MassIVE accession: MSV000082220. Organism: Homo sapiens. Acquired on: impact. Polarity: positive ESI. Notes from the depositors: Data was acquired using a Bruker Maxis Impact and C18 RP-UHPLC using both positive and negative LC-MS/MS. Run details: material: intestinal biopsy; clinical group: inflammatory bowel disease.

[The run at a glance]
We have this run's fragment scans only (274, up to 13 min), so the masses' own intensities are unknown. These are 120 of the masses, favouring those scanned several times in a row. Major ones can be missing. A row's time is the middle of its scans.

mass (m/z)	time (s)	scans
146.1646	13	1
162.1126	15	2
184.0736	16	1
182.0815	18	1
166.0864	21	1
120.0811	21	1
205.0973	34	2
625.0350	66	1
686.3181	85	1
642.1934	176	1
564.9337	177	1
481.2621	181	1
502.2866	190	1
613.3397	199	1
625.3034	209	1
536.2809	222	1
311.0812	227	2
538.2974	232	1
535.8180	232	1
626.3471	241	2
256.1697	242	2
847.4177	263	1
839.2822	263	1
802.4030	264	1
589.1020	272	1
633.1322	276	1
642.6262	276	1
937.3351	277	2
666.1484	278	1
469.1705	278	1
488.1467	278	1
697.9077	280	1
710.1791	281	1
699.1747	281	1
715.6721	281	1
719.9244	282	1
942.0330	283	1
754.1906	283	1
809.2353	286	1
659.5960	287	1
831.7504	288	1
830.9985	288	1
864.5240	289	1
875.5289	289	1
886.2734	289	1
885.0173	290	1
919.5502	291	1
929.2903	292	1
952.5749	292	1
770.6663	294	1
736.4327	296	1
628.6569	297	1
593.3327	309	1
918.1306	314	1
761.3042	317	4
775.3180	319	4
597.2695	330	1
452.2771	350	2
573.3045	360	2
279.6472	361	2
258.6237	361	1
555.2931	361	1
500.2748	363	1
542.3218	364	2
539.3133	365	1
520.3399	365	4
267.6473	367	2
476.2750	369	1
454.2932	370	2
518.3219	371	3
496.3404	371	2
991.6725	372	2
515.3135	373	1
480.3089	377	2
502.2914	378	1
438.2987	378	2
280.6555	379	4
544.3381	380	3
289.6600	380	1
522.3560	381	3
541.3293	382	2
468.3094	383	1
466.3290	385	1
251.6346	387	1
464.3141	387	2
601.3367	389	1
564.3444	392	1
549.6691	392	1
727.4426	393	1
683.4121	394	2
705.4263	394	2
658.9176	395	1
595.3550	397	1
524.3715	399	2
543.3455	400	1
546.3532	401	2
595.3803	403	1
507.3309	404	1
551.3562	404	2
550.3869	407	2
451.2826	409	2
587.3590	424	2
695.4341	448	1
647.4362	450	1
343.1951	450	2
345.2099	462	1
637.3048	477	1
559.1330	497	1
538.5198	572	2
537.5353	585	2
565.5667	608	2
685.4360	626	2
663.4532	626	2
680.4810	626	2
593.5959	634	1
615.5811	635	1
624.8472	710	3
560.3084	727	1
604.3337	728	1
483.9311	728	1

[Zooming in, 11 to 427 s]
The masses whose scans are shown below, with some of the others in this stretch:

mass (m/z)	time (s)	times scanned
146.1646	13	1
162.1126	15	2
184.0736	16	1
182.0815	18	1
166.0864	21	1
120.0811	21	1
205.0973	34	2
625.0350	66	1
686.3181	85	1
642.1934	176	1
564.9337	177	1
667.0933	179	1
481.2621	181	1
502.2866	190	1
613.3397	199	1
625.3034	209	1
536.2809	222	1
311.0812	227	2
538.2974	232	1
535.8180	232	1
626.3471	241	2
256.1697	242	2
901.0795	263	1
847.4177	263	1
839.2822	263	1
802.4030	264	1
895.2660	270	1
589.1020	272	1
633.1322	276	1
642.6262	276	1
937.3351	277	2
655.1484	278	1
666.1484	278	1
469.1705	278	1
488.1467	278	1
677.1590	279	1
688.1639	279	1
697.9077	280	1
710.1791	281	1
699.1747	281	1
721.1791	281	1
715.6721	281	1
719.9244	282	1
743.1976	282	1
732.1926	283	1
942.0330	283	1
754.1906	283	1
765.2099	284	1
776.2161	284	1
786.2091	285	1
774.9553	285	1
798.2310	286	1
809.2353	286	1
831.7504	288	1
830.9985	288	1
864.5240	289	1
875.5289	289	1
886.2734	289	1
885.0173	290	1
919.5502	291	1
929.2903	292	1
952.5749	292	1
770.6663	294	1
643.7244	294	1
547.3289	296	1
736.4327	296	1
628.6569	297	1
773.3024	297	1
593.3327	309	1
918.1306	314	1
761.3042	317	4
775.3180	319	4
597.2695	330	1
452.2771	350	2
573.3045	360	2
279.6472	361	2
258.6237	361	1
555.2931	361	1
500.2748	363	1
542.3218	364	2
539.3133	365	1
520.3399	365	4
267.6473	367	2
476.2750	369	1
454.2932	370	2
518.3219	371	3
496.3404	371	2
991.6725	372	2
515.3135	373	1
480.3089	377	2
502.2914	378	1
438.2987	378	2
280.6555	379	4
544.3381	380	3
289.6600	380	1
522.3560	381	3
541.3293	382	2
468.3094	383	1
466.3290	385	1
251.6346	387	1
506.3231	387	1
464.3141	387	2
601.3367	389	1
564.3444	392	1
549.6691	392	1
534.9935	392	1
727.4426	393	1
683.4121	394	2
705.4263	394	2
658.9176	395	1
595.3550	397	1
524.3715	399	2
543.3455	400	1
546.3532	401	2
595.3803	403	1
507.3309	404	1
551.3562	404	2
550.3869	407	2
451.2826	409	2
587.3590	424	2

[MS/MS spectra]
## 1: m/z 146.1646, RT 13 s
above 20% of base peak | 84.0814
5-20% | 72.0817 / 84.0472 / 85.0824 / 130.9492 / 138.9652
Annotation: Ion formula C7H20N3+; adduct and structure open. This scan alone may not settle the call. Some main peaks are unassigned, so the spectrum may be mixed.

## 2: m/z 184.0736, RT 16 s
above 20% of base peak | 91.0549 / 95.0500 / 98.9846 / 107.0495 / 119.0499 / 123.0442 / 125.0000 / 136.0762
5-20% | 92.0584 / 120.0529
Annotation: Ion formula C5H15NO4P+; adduct and structure open. This scan alone may not settle the call.
Assigned peaks: 98.9846 H4O4P+ | 125.0000 C2H6O4P+

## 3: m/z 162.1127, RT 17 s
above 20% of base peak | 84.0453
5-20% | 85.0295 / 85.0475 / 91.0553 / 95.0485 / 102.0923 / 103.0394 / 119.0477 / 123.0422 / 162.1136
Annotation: Ion formula C7H16NO3+; adduct and structure open. This scan alone may not settle the call.
Assigned peaks: 84.0453 C4H6NO+ | 91.0553 C7H7+ | 95.0485 C6H7O+ | 102.0923 C5H12NO+ | 103.0394 C4H7O3+ | 162.1136 precursor

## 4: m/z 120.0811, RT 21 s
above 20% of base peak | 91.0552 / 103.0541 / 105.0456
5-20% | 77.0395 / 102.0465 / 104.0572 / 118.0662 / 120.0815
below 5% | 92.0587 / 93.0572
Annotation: Ion formula C8H10N+; adduct and structure open. This scan alone may not settle the call.
Assigned peaks: 77.0395 C6H5+ | 91.0552 C7H7+ | 102.0465 C8H6+• | 103.0541 C8H7+ | 120.0815 precursor

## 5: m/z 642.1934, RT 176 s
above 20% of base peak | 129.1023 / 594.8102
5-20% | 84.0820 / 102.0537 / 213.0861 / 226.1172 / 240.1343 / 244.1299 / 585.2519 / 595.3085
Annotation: Small ions: 129.1023 C6H13N2O+.

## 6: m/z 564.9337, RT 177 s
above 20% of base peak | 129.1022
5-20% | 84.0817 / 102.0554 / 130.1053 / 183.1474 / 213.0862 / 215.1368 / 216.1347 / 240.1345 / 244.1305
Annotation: Small ions: 129.1022 C6H13N2O+, 102.0554 C4H8NO2+.

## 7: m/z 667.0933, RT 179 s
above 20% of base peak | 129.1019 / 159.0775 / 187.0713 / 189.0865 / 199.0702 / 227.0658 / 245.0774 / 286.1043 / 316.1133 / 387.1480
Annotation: No annotation.

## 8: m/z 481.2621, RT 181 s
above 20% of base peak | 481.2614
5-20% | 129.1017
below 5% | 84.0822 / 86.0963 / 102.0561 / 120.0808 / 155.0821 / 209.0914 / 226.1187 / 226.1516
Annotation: Small ions: 155.0821 C7H11N2O2+, 120.0808 C8H10N+, 86.0963 C5H12N+. Commonly read as 120.0808 (phenylalanine immonium), 86.0963 (leucine or isoleucine immonium), though other structures fit.

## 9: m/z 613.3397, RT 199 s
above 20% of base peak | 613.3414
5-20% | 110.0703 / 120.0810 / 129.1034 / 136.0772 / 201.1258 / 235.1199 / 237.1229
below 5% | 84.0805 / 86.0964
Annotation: Small ions: 120.0810 C8H10N+, 86.0964 C5H12N+, 84.0805 C5H10N+. Commonly read as 120.0810 (phenylalanine immonium), 86.0964 (leucine or isoleucine immonium), 84.0805 (lysine or pipecolate immonium), though other structures fit.

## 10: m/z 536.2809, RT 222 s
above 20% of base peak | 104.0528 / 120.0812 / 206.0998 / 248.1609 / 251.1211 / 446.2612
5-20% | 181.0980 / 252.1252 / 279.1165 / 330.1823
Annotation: Small ions: 120.0812 C8H10N+. Commonly read as 120.0812 (phenylalanine immonium), though other structures fit.

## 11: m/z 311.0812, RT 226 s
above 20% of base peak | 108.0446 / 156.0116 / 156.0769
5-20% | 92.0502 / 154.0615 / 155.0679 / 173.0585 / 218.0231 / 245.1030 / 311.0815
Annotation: Likely Sulfadimethoxine, COc1cc(NS(=O)(=O)c2ccc(N)cc2)nc(OC)n1 (C12H14N4O4S, [M+H]+). Class: Benzene and substituted derivatives.
Assigned peaks: 92.0502 C6H6N+ from *c1ccc(N)cc1 | 108.0446 C6H6NO+ | 154.0615 C6H8N3O2+ from *Nc1cc(OC)nc(OC)n1 | 156.0116 C6H6NO2S+ from *S(=O)(=O)c1ccc(N)cc1 | 156.0769 C6H10N3O2+ from *Nc1cc(OC)nc(OC)n1 | 218.0231 C6H8N3O4S+ from *S(=O)(=O)Nc1cc(OC)nc(OC)n1 | 245.1030 C12H13N4O2+ | 311.0815 precursor
Possible structures for C12H14N4O4S [M+H]+ (probability): Sulfadimethoxine, COc1cc(NS(=O)(=O)c2ccc(N)cc2)nc(OC)n1: 0.79 | sulphamoprine, COc1cc(OC)nc(NS(=O)(=O)c2ccc(N)cc2)n1: 0.09 | Sulfadoxine, COc1ncnc(NS(=O)(=O)c2ccc(N)cc2)c1OC: 0.05 | other: 0.07

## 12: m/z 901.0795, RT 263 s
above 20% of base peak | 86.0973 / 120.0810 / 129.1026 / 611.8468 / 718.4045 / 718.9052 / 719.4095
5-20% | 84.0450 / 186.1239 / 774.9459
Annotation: Small ions: 129.1026 C6H13N2O+, 120.0810 C8H10N+, 84.0450 C4H6NO+. Commonly read as 120.0810 (phenylalanine immonium), 84.0450 (glutamate or glutamine fragment), though other structures fit.

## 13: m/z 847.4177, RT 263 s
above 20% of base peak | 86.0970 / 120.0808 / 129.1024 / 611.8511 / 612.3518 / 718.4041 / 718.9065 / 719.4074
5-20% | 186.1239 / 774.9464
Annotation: Small ions: 129.1024 C6H13N2O+, 120.0808 C8H10N+, 86.0970 C5H12N+. Commonly read as 120.0808 (phenylalanine immonium), 86.0970 (leucine or isoleucine immonium), though other structures fit.

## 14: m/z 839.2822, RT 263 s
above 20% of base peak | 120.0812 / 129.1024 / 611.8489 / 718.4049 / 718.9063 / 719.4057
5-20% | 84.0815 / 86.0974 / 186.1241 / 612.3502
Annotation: Small ions: 129.1024 C6H13N2O+, 120.0812 C8H10N+. Commonly read as 120.0812 (phenylalanine immonium), though other structures fit.

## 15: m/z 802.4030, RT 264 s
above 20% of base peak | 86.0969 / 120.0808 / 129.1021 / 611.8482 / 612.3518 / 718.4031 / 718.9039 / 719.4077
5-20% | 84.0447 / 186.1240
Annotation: Small ions: 129.1021 C6H13N2O+, 120.0808 C8H10N+, 86.0969 C5H12N+, 84.0447 C4H6NO+. Commonly read as 120.0808 (phenylalanine immonium), 86.0969 (leucine or isoleucine immonium), 84.0447 (glutamate or glutamine fragment), though other structures fit.

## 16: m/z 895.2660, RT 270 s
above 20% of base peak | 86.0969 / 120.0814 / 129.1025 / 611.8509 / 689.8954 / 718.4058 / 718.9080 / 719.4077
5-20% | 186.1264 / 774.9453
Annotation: Small ions: 129.1025 C6H13N2O+, 120.0814 C8H10N+, 86.0969 C5H12N+. Commonly read as 120.0814 (phenylalanine immonium), 86.0969 (leucine or isoleucine immonium), though other structures fit.

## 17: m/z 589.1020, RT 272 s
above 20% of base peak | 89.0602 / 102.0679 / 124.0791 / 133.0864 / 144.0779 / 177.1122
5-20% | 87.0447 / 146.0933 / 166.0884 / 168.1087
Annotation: Small ions: 133.0864 C6H13O3+, 89.0602 C4H9O2+, 87.0447 C4H7O2+. Commonly read as 133.0864 (polyethylene glycol unit), 89.0602 (polyethylene glycol unit), though other structures fit.

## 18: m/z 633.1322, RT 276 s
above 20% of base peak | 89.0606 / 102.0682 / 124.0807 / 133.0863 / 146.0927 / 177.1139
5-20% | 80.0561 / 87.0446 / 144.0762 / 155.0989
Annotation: Small ions: 146.0927 C5H12N3O2+, 133.0863 C6H13O3+, 87.0446 C4H7O2+. Commonly read as 133.0863 (polyethylene glycol unit), though other structures fit.

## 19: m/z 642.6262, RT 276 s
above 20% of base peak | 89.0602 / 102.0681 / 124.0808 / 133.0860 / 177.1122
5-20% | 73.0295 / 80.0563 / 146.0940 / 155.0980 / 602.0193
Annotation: Small ions: 133.0860 C6H13O3+, 89.0602 C4H9O2+. Commonly read as 133.0860 (polyethylene glycol unit), 89.0602 (polyethylene glycol unit), though other structures fit.

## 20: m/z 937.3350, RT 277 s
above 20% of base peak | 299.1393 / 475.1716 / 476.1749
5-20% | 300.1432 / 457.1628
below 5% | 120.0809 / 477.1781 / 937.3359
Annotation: Tentatively Bilirubin diglucuronide, C=CC1=C(C)C(=Cc2[nH]c(Cc3[nH]c(C=C4NC(=O)C(C)=C4C=C)c(C)c3CCC(=O)OC3OC(C(=O)O)C(O)C(O)C3O)c(CCC(=O)OC3OC(C(=O)O)C(O)C(O)C3O)c2C)NC1=O or a related isomer (C45H52N4O18, [M+H]+).
Assigned peaks: 299.1393 C17H19N2O3+ | 937.3359 precursor
Possible structures for C45H52N4O18 [M+H]+ (probability): Bilirubin diglucuronide, C=CC1=C(C)C(=Cc2[nH]c(Cc3[nH]c(C=C4NC(=O)C(C)=C4C=C)c(C)c3CCC(=O)OC3OC(C(=O)O)C(O)C(O)C3O)c(CCC(=O)OC3OC(C(=O)O)C(O)C(O)C3O)c2C)NC1=O: 0.30 | C=CC1=C(C)C(OC(=O)C2OC(O)C(O)C(O)C2O)=NC1=Cc1[nH]c(Cc2[nH]c(C=C3N=C(OC(=O)C4OC(O)C(O)C(O)C4O)C(C=C)=C3C)c(C)c2CCC(=O)O)c(CCC(=O)O)c1C: 0.04 | other: 0.66

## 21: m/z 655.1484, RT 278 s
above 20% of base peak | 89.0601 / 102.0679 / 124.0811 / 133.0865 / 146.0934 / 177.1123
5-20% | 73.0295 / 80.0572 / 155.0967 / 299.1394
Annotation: Small ions: 133.0865 C6H13O3+, 89.0601 C4H9O2+. Commonly read as 133.0865 (polyethylene glycol unit), 89.0601 (polyethylene glycol unit), though other structures fit.

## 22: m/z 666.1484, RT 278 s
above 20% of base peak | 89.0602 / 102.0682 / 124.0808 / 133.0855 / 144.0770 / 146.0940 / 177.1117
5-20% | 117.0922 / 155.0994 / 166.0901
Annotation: Small ions: 144.0770 C5H10N3O2+, 89.0602 C4H9O2+. Commonly read as 89.0602 (polyethylene glycol unit), though other structures fit.

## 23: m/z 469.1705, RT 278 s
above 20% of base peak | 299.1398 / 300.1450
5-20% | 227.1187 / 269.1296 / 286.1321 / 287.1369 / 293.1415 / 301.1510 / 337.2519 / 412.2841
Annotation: Ion formula probably C24H26FN4O3S+.
Assigned peaks: 286.1321 C16H18N2O3+• | 293.1415 C14H18FN4O2+ | 299.1398 C17H19N2O3+

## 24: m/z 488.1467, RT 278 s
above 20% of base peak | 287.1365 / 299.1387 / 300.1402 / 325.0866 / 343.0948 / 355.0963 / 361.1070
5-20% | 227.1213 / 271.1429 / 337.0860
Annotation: Tentative formulas, best first: C21H27N3NaO7S+, score 0.16.

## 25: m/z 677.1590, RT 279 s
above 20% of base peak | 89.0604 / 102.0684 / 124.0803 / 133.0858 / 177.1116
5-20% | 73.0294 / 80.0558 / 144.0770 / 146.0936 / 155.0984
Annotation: Small ions: 144.0770 C5H10N3O2+, 133.0858 C6H13O3+, 89.0604 C4H9O2+. Commonly read as 133.0858 (polyethylene glycol unit), 89.0604 (polyethylene glycol unit), though other structures fit.

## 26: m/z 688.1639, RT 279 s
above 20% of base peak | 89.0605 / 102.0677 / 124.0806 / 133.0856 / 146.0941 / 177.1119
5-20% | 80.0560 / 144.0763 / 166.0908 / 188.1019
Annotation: Small ions: 144.0763 C5H10N3O2+.

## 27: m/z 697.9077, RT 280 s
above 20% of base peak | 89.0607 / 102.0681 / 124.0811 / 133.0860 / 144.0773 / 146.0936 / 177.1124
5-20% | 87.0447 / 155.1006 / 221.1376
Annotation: Small ions: 133.0860 C6H13O3+, 87.0447 C4H7O2+. Commonly read as 133.0860 (polyethylene glycol unit), though other structures fit.

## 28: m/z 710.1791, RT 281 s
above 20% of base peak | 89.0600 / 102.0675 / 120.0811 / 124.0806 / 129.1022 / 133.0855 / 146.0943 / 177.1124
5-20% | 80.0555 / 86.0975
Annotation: Small ions: 129.1022 C6H13N2O+, 120.0811 C8H10N+, 89.0600 C4H9O2+. Commonly read as 120.0811 (phenylalanine immonium), 89.0600 (polyethylene glycol unit), though other structures fit.

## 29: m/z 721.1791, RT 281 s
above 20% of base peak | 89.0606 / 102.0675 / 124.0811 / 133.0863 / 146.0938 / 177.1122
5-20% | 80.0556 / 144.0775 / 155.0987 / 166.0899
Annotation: Small ions: 133.0863 C6H13O3+. Commonly read as 133.0863 (polyethylene glycol unit), though other structures fit.

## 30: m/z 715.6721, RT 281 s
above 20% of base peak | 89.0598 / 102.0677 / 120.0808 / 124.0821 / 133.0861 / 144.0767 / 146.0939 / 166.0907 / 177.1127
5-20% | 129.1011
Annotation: Small ions: 144.0767 C5H10N3O2+, 133.0861 C6H13O3+, 120.0808 C8H10N+, 89.0598 C4H9O2+. Commonly read as 133.0861 (polyethylene glycol unit), 120.0808 (phenylalanine immonium), 89.0598 (polyethylene glycol unit), though other structures fit.

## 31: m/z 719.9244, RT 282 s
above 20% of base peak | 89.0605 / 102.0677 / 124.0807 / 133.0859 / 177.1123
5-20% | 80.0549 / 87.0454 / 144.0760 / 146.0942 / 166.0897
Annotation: Small ions: 133.0859 C6H13O3+. Commonly read as 133.0859 (polyethylene glycol unit), though other structures fit.

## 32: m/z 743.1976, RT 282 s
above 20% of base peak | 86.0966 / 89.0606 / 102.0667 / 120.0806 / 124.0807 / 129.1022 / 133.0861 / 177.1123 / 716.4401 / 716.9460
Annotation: Small ions: 133.0861 C6H13O3+, 129.1022 C6H13N2O+, 120.0806 C8H10N+, 102.0667 C3H8N3O+, 86.0966 C5H12N+. Commonly read as 133.0861 (polyethylene glycol unit), 120.0806 (phenylalanine immonium), 86.0966 (leucine or isoleucine immonium), though other structures fit.

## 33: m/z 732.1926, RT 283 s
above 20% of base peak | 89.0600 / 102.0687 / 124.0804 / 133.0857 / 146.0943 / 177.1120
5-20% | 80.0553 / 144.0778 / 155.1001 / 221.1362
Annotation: Small ions: 89.0600 C4H9O2+. Commonly read as 89.0600 (polyethylene glycol unit), though other structures fit.

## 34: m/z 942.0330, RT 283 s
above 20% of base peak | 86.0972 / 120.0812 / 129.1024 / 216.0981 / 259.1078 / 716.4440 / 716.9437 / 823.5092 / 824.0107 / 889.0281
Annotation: Small ions: 129.1024 C6H13N2O+, 120.0812 C8H10N+, 86.0972 C5H12N+. Commonly read as 120.0812 (phenylalanine immonium), 86.0972 (leucine or isoleucine immonium), though other structures fit.

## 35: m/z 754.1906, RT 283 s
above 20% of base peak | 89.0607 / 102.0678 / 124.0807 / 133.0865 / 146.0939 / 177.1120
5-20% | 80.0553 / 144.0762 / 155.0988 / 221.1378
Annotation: Small ions: 133.0865 C6H13O3+. Commonly read as 133.0865 (polyethylene glycol unit), though other structures fit.

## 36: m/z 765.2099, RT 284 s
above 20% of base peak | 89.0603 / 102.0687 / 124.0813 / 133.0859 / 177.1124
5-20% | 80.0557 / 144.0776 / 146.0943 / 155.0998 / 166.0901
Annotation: Small ions: 133.0859 C6H13O3+, 89.0603 C4H9O2+. Commonly read as 133.0859 (polyethylene glycol unit), 89.0603 (polyethylene glycol unit), though other structures fit.

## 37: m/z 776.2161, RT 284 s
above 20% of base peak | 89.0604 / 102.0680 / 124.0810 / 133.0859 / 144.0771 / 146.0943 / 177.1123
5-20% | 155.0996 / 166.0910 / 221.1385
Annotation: Small ions: 144.0771 C5H10N3O2+, 133.0859 C6H13O3+, 89.0604 C4H9O2+. Commonly read as 133.0859 (polyethylene glycol unit), 89.0604 (polyethylene glycol unit), though other structures fit.

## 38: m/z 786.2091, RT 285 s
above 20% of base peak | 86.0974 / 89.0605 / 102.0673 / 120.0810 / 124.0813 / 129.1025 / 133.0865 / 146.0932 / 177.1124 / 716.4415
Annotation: Small ions: 133.0865 C6H13O3+, 129.1025 C6H13N2O+, 120.0810 C8H10N+. Commonly read as 133.0865 (polyethylene glycol unit), 120.0810 (phenylalanine immonium), though other structures fit.

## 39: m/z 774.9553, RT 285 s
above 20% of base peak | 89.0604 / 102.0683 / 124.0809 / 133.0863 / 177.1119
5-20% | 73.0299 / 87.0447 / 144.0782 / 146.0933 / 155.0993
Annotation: Small ions: 133.0863 C6H13O3+, 89.0604 C4H9O2+, 87.0447 C4H7O2+. Commonly read as 133.0863 (polyethylene glycol unit), 89.0604 (polyethylene glycol unit), though other structures fit.

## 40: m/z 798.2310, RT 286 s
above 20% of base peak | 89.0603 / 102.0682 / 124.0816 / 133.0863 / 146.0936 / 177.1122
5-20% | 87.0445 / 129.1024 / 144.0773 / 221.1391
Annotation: Small ions: 144.0773 C5H10N3O2+, 133.0863 C6H13O3+, 129.1024 C6H13N2O+, 89.0603 C4H9O2+, 87.0445 C4H7O2+. Commonly read as 133.0863 (polyethylene glycol unit), 89.0603 (polyethylene glycol unit), though other structures fit.

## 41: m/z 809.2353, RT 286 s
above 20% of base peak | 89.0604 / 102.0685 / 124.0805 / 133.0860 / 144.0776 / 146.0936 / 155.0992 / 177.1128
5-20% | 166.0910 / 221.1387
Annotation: Small ions: 133.0860 C6H13O3+, 89.0604 C4H9O2+. Commonly read as 133.0860 (polyethylene glycol unit), 89.0604 (polyethylene glycol unit), though other structures fit.

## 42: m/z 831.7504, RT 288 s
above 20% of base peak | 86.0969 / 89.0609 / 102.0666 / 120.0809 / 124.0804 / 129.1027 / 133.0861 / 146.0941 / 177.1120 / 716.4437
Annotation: Small ions: 133.0861 C6H13O3+, 129.1027 C6H13N2O+, 120.0809 C8H10N+, 102.0666 C3H8N3O+, 86.0969 C5H12N+. Commonly read as 133.0861 (polyethylene glycol unit), 120.0809 (phenylalanine immonium), 86.0969 (leucine or isoleucine immonium), though other structures fit.

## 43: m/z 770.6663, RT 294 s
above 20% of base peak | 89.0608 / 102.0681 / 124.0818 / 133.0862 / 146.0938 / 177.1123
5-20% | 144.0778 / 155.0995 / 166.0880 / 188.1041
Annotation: Small ions: 133.0862 C6H13O3+. Commonly read as 133.0862 (polyethylene glycol unit), though other structures fit.

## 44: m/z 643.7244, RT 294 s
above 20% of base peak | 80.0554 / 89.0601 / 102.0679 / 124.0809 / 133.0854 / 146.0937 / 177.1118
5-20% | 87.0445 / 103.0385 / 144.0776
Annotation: Small ions: 89.0601 C4H9O2+, 87.0445 C4H7O2+. Commonly read as 89.0601 (polyethylene glycol unit), though other structures fit.

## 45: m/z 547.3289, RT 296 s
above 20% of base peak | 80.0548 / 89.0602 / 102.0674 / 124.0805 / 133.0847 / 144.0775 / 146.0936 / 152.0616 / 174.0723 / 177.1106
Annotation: Small ions: 89.0602 C4H9O2+. Commonly read as 89.0602 (polyethylene glycol unit), though other structures fit.

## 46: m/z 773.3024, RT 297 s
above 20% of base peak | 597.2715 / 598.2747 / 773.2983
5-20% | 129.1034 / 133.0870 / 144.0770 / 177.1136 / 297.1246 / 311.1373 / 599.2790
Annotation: Precursor loses C6H8O6 to 597.2715. Small ions: 144.0770 C5H10N3O2+.

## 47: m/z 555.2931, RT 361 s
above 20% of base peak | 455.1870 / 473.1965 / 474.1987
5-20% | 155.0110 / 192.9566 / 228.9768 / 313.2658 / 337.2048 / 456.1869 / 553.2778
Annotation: Ion formula probably C25H48O11P+. This scan alone may not settle the call. Some main peaks are unassigned, so the spectrum may be mixed.

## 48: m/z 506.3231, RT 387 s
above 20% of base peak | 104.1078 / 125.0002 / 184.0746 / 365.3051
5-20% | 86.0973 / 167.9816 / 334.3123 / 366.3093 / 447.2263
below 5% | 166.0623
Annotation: Ion formula C25H49NO7P+; adduct and structure open.

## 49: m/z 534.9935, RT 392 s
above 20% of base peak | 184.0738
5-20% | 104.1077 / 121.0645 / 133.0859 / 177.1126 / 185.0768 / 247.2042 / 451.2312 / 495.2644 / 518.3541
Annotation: Small ions: 133.0859 C6H13O3+, 104.1077 C5H14NO+. Commonly read as 104.1077 (choline), though other structures fit.

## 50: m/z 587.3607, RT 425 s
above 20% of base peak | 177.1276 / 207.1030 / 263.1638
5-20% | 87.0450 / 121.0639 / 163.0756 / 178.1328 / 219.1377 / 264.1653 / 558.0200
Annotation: Ion formula probably C34H51O8+. Another ion of the same compound would help confirm this.
Assigned peaks: 87.0450 C4H7O2+ | 163.0756 C10H11O2+ | 177.1276 C12H17O+ | 219.1377 C14H19O2+ | 263.1638 C16H23O3+

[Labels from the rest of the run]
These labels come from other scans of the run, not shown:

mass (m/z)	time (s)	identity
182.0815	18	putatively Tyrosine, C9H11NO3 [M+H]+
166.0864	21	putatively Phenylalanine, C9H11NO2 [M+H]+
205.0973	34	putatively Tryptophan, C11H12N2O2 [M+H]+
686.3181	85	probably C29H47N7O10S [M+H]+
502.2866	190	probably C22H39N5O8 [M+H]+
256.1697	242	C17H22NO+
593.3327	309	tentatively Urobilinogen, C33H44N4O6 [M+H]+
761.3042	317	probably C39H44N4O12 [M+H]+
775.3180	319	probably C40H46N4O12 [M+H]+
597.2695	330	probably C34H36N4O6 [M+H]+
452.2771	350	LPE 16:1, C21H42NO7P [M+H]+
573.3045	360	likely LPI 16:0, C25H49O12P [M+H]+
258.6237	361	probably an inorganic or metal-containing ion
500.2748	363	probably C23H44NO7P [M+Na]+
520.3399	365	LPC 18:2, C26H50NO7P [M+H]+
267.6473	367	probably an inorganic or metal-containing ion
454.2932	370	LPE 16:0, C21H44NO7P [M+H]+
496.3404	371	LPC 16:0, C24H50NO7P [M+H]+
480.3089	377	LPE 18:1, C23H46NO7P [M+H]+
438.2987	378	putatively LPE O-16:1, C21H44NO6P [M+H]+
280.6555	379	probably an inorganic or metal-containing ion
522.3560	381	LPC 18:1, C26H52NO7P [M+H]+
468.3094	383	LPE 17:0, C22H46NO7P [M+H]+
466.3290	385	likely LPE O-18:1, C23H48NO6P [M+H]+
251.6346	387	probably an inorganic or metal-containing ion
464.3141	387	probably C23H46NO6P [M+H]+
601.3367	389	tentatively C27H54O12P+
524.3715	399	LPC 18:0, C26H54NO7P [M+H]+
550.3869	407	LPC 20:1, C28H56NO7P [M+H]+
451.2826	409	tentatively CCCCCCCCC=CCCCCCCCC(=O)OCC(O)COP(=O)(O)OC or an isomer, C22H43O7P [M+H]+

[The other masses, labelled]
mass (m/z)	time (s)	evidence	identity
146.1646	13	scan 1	probably C7H20N3+ (the spectrum may be mixed)
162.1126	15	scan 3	probably C7H16NO3+
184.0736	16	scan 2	probably C5H15NO4P+
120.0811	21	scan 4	probably C8H10N+
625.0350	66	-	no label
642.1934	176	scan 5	no label
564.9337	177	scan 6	no label
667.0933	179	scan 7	no label
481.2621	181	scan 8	no label
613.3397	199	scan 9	no label
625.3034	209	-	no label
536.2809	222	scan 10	no label
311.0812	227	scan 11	likely Sulfadimethoxine, C12H14N4O4S [M+H]+, often an added standard
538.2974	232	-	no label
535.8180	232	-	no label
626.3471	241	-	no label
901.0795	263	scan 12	no label
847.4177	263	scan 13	no label
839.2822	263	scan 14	no label
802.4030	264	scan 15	no label
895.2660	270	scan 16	no label
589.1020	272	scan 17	no label
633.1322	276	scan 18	no label
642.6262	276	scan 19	no label
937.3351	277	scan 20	tentatively Bilirubin diglucuronide or an isomer, C45H52N4O18 [M+H]+
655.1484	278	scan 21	no label
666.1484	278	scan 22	no label
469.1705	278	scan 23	tentatively C24H26FN4O3S+
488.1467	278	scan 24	no label
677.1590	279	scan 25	no label
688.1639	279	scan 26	no label
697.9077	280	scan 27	no label
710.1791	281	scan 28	no label
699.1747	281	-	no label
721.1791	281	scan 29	no label
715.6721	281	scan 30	no label
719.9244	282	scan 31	no label
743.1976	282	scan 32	no label
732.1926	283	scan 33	no label
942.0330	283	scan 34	no label
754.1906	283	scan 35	no label
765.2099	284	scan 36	no label
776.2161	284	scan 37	no label
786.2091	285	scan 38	no label
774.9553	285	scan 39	no label
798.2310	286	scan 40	no label
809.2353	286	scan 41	no label
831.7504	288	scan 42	no label
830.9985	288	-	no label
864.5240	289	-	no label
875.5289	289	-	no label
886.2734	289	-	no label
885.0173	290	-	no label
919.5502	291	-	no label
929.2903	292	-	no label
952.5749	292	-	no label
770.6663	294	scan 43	no label
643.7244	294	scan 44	no label
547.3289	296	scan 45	no label
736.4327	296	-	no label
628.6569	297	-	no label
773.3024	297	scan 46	no label
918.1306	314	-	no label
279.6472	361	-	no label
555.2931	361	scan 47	tentatively C25H48O11P+ (the spectrum may be mixed)
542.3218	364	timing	probably [M+Na]+ of the molecule that gives 520.3399 (LPC 18:2)
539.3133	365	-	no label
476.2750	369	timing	probably [M+Na]+ of the molecule that gives 454.2932 (LPE 16:0)
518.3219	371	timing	probably [M+Na]+ of the molecule that gives 496.3404 (LPC 16:0)
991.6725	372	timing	probably [2M+H]+ of the molecule that gives 496.3404 (LPC 16:0)
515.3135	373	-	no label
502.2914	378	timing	probably [M+Na]+ of the molecule that gives 480.3089 (LPE 18:1)
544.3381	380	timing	probably [M+Na]+ of the molecule that gives 522.3560 (LPC 18:1)
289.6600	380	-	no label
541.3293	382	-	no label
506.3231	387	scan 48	probably C25H49NO7P+
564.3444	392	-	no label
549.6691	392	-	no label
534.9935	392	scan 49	no label
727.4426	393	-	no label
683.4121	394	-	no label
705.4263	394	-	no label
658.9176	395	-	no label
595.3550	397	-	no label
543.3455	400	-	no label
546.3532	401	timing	probably [M+Na]+ of the molecule that gives 524.3715 (LPC 18:0)
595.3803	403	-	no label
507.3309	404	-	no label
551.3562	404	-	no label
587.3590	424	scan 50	tentatively C34H51O8+

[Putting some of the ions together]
- At 365 s, 2 masses probably come from one molecule, LPC 18:2 (C26H50NO7P): 520.3399 [M+H]+ and 542.3218 [M+Na]+.
- At 370 s, 2 masses probably come from one molecule, LPE 16:0 (C21H44NO7P): 454.2932 [M+H]+ and 476.2750 [M+Na]+.
- At 371 s, 3 masses probably come from one molecule, LPC 16:0 (C24H50NO7P): 496.3404 [M+H]+, 518.3219 [M+Na]+ and 991.6725 [2M+H]+.
- At 377 s, 2 masses probably come from one molecule, LPE 18:1 (C23H46NO7P): 480.3089 [M+H]+ and 502.2914 [M+Na]+.
- At 381 s, 2 masses probably come from one molecule, LPC 18:1 (C26H52NO7P): 522.3560 [M+H]+ and 544.3381 [M+Na]+.
- At 399 s, 2 masses probably come from one molecule, LPC 18:0 (C26H54NO7P): 524.3715 [M+H]+ and 546.3532 [M+Na]+.